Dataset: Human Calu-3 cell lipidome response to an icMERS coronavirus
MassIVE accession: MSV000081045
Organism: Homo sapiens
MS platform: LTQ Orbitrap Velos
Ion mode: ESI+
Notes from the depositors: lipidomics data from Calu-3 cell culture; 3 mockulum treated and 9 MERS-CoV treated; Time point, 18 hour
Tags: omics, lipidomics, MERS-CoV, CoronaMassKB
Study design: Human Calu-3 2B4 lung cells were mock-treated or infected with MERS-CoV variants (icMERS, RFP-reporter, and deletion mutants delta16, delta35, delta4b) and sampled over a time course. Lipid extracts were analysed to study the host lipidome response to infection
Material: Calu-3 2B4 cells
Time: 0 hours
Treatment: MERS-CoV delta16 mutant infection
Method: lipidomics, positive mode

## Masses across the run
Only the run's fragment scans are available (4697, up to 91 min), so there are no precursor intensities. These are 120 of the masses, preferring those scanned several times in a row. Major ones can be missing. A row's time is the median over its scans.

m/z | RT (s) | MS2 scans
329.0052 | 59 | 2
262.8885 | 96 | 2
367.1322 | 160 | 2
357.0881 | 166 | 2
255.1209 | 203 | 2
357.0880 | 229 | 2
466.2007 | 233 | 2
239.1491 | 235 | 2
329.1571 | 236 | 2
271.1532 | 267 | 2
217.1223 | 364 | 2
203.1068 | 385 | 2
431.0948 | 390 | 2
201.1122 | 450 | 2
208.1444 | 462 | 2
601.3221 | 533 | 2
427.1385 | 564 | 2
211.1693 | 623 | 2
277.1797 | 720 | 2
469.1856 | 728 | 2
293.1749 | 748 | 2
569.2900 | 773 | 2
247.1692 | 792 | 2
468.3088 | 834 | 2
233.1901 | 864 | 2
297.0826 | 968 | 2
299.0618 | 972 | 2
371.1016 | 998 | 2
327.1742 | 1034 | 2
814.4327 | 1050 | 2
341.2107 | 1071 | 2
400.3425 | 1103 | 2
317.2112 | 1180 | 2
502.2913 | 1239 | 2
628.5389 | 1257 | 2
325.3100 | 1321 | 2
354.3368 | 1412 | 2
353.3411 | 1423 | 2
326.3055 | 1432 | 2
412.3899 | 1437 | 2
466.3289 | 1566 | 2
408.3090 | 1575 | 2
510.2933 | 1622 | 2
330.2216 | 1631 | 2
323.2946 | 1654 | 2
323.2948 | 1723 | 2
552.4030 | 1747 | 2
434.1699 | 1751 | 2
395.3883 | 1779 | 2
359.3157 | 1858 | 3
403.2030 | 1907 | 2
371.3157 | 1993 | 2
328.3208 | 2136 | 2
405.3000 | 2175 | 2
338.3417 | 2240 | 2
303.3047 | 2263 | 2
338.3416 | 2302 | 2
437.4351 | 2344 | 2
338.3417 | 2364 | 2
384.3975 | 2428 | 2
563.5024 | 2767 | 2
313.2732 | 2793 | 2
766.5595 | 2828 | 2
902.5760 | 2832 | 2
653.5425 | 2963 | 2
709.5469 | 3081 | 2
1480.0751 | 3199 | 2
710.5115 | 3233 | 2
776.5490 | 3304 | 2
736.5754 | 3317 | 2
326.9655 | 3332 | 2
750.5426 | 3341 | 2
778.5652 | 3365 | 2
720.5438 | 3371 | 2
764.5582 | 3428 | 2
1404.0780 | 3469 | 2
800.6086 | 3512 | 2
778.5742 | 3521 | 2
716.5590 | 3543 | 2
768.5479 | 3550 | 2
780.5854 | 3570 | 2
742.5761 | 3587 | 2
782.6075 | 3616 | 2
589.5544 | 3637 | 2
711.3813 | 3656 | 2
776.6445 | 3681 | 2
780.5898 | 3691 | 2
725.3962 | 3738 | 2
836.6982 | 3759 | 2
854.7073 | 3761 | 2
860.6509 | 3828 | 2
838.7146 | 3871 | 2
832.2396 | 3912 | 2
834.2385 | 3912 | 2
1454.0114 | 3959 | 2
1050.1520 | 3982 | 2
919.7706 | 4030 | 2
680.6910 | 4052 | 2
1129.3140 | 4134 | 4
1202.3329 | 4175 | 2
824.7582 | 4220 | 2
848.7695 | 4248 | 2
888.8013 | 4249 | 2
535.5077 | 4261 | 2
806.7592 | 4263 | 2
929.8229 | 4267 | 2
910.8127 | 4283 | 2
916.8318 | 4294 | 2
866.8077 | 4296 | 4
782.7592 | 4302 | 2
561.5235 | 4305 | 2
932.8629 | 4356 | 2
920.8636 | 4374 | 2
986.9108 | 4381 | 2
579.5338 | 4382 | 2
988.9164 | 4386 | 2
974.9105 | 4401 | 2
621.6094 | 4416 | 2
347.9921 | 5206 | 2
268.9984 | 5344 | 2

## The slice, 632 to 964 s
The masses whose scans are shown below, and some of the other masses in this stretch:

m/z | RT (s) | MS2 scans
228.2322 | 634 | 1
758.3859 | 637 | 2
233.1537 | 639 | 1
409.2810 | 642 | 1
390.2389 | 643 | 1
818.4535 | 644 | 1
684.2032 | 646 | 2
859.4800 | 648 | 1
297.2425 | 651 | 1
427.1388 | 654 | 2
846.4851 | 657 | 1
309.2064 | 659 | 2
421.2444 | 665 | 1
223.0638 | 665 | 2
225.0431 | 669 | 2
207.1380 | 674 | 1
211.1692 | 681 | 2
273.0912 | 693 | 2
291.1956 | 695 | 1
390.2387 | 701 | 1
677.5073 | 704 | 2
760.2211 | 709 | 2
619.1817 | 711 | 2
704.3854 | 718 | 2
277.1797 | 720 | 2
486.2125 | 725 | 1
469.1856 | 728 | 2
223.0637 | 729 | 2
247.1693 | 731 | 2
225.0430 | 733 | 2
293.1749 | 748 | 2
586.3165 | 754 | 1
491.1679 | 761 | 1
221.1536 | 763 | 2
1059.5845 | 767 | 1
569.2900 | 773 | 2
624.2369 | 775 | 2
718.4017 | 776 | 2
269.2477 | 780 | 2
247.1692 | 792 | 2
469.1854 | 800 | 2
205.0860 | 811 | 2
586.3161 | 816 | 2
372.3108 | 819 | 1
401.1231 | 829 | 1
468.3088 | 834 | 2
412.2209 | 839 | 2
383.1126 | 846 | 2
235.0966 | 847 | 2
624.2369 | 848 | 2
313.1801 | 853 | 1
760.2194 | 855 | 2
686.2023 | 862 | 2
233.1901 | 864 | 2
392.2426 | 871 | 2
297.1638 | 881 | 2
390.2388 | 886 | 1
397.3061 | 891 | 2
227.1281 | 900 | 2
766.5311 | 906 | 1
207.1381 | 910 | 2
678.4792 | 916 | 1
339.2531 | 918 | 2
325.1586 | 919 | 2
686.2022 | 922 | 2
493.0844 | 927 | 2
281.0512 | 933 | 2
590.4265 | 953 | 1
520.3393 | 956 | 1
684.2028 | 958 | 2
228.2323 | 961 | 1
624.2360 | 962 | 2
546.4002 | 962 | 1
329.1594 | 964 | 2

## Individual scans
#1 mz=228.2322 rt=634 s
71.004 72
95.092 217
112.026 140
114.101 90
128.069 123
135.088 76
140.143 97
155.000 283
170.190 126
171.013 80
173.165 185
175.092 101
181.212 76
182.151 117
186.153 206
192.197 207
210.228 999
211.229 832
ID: Tentative composition C14H30NO+.

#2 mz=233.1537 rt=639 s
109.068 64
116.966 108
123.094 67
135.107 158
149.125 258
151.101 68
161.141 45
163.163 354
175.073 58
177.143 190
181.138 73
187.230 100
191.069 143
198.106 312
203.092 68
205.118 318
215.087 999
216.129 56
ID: Composition C15H21O2+; not identified further. A better scan would help confirm this. Some main peaks are unassigned, so the spectrum may be mixed.

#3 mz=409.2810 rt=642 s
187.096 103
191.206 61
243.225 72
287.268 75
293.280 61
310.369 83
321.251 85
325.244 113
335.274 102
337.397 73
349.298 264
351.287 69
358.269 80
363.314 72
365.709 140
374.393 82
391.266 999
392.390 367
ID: Tentative composition C21H37N4O4+. Another ion of the same compound would help confirm this.

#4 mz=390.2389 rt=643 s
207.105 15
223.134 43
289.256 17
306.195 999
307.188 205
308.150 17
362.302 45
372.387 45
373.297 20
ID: Tentative composition C21H32N3O4+. A better scan would help confirm this. Confidence 0.88.

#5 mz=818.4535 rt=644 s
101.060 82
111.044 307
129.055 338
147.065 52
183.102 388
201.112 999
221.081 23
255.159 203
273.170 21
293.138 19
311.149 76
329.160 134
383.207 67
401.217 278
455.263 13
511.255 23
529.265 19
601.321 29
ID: [M+NH4]+ of C40H64O16; best candidate, uncertain: O=C1CCCCC(=O)OCCCCOC(=O)CCCCC(=O)OCCCCOC(=O)CCCCC(=O)OCCCCOC(=O)CCCCC(=O)OCCCCO1. Confidence 0.61.
Structure candidates for C40H64O16 [M+NH4]+, most likely first:
- O=C1CCCCC(=O)OCCCCOC(=O)CCCCC(=O)OCCCCOC(=O)CCCCC(=O)OCCCCOC(=O)CCCCC(=O)OCCCCO1, p=61%
- none of these, p=39%

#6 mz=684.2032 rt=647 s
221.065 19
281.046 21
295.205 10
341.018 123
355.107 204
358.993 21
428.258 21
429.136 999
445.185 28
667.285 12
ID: Reads as siloxane background ion. A better scan would help confirm this. Confidence 0.93.

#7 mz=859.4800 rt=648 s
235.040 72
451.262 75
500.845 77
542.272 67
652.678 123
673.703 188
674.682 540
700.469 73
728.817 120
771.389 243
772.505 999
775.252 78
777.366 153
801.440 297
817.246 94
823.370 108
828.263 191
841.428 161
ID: Tentative composition C42H71N2O16+. Another ion of the same compound would help confirm this. Some main peaks are unassigned, so the spectrum may be mixed.

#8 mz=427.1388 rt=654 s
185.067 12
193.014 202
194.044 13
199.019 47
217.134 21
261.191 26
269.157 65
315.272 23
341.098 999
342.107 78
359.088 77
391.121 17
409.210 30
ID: Tentative composition C23H23O8+. A better scan would help confirm this. Some main peaks are unassigned, so the spectrum may be mixed.

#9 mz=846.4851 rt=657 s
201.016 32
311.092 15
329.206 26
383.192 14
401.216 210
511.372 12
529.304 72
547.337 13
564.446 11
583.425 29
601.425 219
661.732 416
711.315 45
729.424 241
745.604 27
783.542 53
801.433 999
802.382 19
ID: Tentative composition C42H72NO16+. A better scan would help confirm this.

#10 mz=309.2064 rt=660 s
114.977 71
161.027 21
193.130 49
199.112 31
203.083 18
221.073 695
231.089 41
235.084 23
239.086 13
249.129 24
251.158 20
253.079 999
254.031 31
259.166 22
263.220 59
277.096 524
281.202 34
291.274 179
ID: Composition C18H29O4+; not identified further. A better scan would help confirm this. Some main peaks are unassigned, so the spectrum may be mixed.

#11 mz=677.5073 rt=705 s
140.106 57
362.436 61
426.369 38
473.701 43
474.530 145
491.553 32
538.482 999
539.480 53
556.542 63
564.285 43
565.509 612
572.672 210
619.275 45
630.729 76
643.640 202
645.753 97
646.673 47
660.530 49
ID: Reads as inorganic or metal-containing ion. Confidence 0.65.

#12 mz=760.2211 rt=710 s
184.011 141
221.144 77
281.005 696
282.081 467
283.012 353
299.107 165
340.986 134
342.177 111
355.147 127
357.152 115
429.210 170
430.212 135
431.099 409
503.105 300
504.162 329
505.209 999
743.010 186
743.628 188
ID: Reads as siloxane background ion. A better scan would help confirm this. Confidence 0.93.

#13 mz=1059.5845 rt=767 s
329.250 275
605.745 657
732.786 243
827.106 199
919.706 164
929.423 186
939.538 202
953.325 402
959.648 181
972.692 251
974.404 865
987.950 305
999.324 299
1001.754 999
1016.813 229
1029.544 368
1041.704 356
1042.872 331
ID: Tentative composition C52H87N2O20+. Another ion of the same compound would help confirm this. Some main peaks are unassigned, so the spectrum may be mixed.

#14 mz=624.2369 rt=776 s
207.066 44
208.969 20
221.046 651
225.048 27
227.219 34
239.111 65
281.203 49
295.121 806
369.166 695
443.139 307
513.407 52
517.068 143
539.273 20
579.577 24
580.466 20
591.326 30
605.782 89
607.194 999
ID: Reads as siloxane background ion. A better scan would help confirm this. Confidence 0.93.

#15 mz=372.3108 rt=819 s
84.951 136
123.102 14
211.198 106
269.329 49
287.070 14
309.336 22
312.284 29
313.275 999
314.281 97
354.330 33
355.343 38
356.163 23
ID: Composition C21H42NO4+; not identified further. Confidence 0.91.

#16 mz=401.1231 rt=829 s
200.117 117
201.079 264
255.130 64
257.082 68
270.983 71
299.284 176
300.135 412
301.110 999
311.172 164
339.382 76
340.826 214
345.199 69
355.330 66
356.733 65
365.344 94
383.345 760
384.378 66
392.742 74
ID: Tentative composition C21H21O8+. Some main peaks are unassigned, so the spectrum may be mixed.

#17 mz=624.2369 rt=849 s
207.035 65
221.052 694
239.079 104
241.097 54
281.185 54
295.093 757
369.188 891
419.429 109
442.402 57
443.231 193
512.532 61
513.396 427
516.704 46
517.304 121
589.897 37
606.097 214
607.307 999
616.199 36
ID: Reads as siloxane background ion. A better scan would help confirm this. Confidence 0.93.

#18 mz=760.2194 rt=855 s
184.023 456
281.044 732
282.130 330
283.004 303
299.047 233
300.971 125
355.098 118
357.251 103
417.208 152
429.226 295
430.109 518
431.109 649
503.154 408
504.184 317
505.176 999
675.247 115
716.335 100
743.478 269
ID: Reads as siloxane background ion. A better scan would help confirm this. Confidence 0.93.

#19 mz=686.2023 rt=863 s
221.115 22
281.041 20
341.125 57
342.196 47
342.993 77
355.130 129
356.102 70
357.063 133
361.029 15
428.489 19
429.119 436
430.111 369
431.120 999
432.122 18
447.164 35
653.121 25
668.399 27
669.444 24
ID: Reads as siloxane background ion. A better scan would help confirm this. Confidence 0.93.

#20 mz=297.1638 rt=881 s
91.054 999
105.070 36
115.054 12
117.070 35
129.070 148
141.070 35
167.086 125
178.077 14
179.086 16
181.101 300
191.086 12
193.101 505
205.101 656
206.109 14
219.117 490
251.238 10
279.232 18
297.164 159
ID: Composition C23H21+; not identified further. Confidence 0.94.

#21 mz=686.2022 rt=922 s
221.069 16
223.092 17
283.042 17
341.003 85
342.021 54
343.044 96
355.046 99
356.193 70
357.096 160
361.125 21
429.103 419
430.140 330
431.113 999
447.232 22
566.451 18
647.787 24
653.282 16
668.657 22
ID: Reads as siloxane background ion. A better scan would help confirm this. Confidence 0.93.

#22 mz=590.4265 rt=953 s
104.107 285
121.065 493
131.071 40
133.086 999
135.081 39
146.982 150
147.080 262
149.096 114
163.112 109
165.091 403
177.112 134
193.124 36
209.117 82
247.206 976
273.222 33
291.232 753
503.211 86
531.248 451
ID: Composition C31H60NO9+; not identified further. Confidence 0.98. Class: Phenol ethers.

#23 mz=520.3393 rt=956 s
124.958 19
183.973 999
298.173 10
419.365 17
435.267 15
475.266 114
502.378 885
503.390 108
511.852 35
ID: Tentative composition C26H51NO7P+. Another ion of the same compound would help confirm this. Some main peaks are unassigned, so the spectrum may be mixed.

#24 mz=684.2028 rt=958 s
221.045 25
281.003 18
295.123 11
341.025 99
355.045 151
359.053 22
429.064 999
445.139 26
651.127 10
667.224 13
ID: Reads as siloxane background ion. A better scan would help confirm this. Confidence 0.93.

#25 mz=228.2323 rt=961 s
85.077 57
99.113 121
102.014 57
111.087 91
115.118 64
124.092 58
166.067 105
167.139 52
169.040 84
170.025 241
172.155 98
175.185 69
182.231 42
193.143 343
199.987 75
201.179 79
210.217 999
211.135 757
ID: Tentative composition C14H30NO+. Some main peaks are unassigned, so the spectrum may be mixed.

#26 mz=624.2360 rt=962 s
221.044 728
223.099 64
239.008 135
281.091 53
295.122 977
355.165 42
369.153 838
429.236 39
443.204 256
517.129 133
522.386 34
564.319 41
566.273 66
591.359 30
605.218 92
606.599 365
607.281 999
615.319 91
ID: Reads as siloxane background ion. A better scan would help confirm this. Confidence 0.93.

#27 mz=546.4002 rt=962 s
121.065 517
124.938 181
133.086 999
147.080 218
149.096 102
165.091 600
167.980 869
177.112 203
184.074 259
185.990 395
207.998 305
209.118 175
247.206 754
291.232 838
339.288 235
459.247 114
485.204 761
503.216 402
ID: Likely formula C29H52O8 ([M+NH4]+, ion C29H56NO8+). A better scan would help confirm this. Confidence 0.85.
Structure candidates for C29H52O8 [M+NH4]+, most likely first:
- CCCCCCCCCc1ccc(OCCOCCOCCOCCOCCOCCOCCO)cc1, p=36%
- CCCCCCCCCc1ccccc1OCCOCCOCCOCCOCCOCCOCCO, p=6%
- none of these, p=58%

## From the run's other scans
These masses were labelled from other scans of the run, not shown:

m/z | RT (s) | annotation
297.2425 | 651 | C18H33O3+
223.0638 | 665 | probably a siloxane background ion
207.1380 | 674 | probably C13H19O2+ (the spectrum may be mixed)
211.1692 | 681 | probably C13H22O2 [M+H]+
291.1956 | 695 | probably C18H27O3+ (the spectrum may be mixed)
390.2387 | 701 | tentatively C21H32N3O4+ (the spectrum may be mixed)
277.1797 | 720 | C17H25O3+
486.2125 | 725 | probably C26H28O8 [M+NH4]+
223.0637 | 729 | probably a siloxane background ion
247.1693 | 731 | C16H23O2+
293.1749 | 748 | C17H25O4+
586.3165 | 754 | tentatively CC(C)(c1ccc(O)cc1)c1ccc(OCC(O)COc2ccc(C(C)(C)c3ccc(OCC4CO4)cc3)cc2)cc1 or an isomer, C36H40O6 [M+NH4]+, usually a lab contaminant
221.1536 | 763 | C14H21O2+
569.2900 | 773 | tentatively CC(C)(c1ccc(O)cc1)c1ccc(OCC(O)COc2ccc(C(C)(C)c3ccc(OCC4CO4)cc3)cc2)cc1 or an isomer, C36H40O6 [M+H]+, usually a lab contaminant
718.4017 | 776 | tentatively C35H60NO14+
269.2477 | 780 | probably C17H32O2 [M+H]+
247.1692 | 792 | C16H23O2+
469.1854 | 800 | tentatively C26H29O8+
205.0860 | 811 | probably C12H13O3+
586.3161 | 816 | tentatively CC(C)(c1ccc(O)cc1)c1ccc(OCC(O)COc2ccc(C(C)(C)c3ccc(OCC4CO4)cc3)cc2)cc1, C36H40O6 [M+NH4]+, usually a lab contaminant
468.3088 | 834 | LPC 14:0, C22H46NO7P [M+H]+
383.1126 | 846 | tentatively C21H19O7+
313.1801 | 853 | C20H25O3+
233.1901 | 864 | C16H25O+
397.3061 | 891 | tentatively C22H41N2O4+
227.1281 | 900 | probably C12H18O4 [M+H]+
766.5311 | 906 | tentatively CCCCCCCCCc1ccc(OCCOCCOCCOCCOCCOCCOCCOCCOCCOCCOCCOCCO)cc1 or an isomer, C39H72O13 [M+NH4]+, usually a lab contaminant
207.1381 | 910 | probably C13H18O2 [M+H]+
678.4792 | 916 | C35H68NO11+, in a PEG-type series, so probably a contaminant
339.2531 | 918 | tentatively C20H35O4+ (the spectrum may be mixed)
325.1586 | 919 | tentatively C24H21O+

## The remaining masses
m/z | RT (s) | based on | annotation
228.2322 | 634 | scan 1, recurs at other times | tentatively C14H30NO+ (perhaps background, or a peak's tail)
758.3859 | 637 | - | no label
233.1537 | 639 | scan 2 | probably C15H21O2+ (the spectrum may be mixed)
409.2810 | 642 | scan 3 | tentatively C21H37N4O4+
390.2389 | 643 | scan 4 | tentatively C21H32N3O4+
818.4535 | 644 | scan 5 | tentatively O=C1CCCCC(=O)OCCCCOC(=O)CCCCC(=O)OCCCCOC(=O)CCCCC(=O)OCCCCOC(=O)CCCCC(=O)OCCCCO1, C40H64O16 [M+NH4]+, usually a lab contaminant
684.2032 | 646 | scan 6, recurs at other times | probably a siloxane background ion (perhaps background, or a peak's tail)
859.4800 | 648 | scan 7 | tentatively C42H71N2O16+ (the spectrum may be mixed)
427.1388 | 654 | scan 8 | tentatively C23H23O8+ (the spectrum may be mixed)
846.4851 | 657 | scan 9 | tentatively C42H72NO16+
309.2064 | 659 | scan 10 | probably C18H29O4+ (the spectrum may be mixed)
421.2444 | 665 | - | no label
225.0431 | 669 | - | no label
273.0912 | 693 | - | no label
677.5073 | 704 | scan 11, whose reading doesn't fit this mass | no label
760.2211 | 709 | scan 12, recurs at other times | probably a siloxane background ion (perhaps background, or a peak's tail)
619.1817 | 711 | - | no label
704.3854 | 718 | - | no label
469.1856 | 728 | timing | probably [M+H]+ of the molecule that gives 486.2125 (C26H28O8)
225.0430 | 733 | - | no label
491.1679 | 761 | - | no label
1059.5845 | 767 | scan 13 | tentatively C52H87N2O20+ (the spectrum may be mixed)
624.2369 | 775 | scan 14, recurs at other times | probably a siloxane background ion (perhaps background, or a peak's tail)
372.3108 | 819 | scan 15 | C21H42NO4+
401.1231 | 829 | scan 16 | tentatively C21H21O8+ (the spectrum may be mixed)
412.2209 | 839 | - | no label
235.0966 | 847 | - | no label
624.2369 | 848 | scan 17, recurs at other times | probably a siloxane background ion (perhaps background, or a peak's tail)
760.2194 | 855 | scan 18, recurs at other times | probably a siloxane background ion (perhaps background, or a peak's tail)
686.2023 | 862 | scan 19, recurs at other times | probably a siloxane background ion (perhaps background, or a peak's tail)
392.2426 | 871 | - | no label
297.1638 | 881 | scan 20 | C23H21+
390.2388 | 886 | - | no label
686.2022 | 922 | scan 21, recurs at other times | probably a siloxane background ion (perhaps background, or a peak's tail)
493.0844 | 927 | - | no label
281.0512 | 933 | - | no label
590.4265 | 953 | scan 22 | C31H60NO9+, in a PEG-type series, so probably a contaminant
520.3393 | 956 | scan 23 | tentatively C26H51NO7P+ (the spectrum may be mixed)
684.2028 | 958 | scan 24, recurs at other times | probably a siloxane background ion (perhaps background, or a peak's tail)
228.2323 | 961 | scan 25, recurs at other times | tentatively C14H30NO+ (the spectrum may be mixed) (perhaps background, or a peak's tail)
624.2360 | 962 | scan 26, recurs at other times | probably a siloxane background ion (perhaps background, or a peak's tail)
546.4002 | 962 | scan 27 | probably C29H52O8 [M+NH4]+, in a PEG-type series, so probably a contaminant
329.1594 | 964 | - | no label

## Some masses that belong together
- At 725 s, 2 masses probably come from one molecule, C26H28O8: 486.2125 [M+NH4]+ and 469.1856 [M+H]+.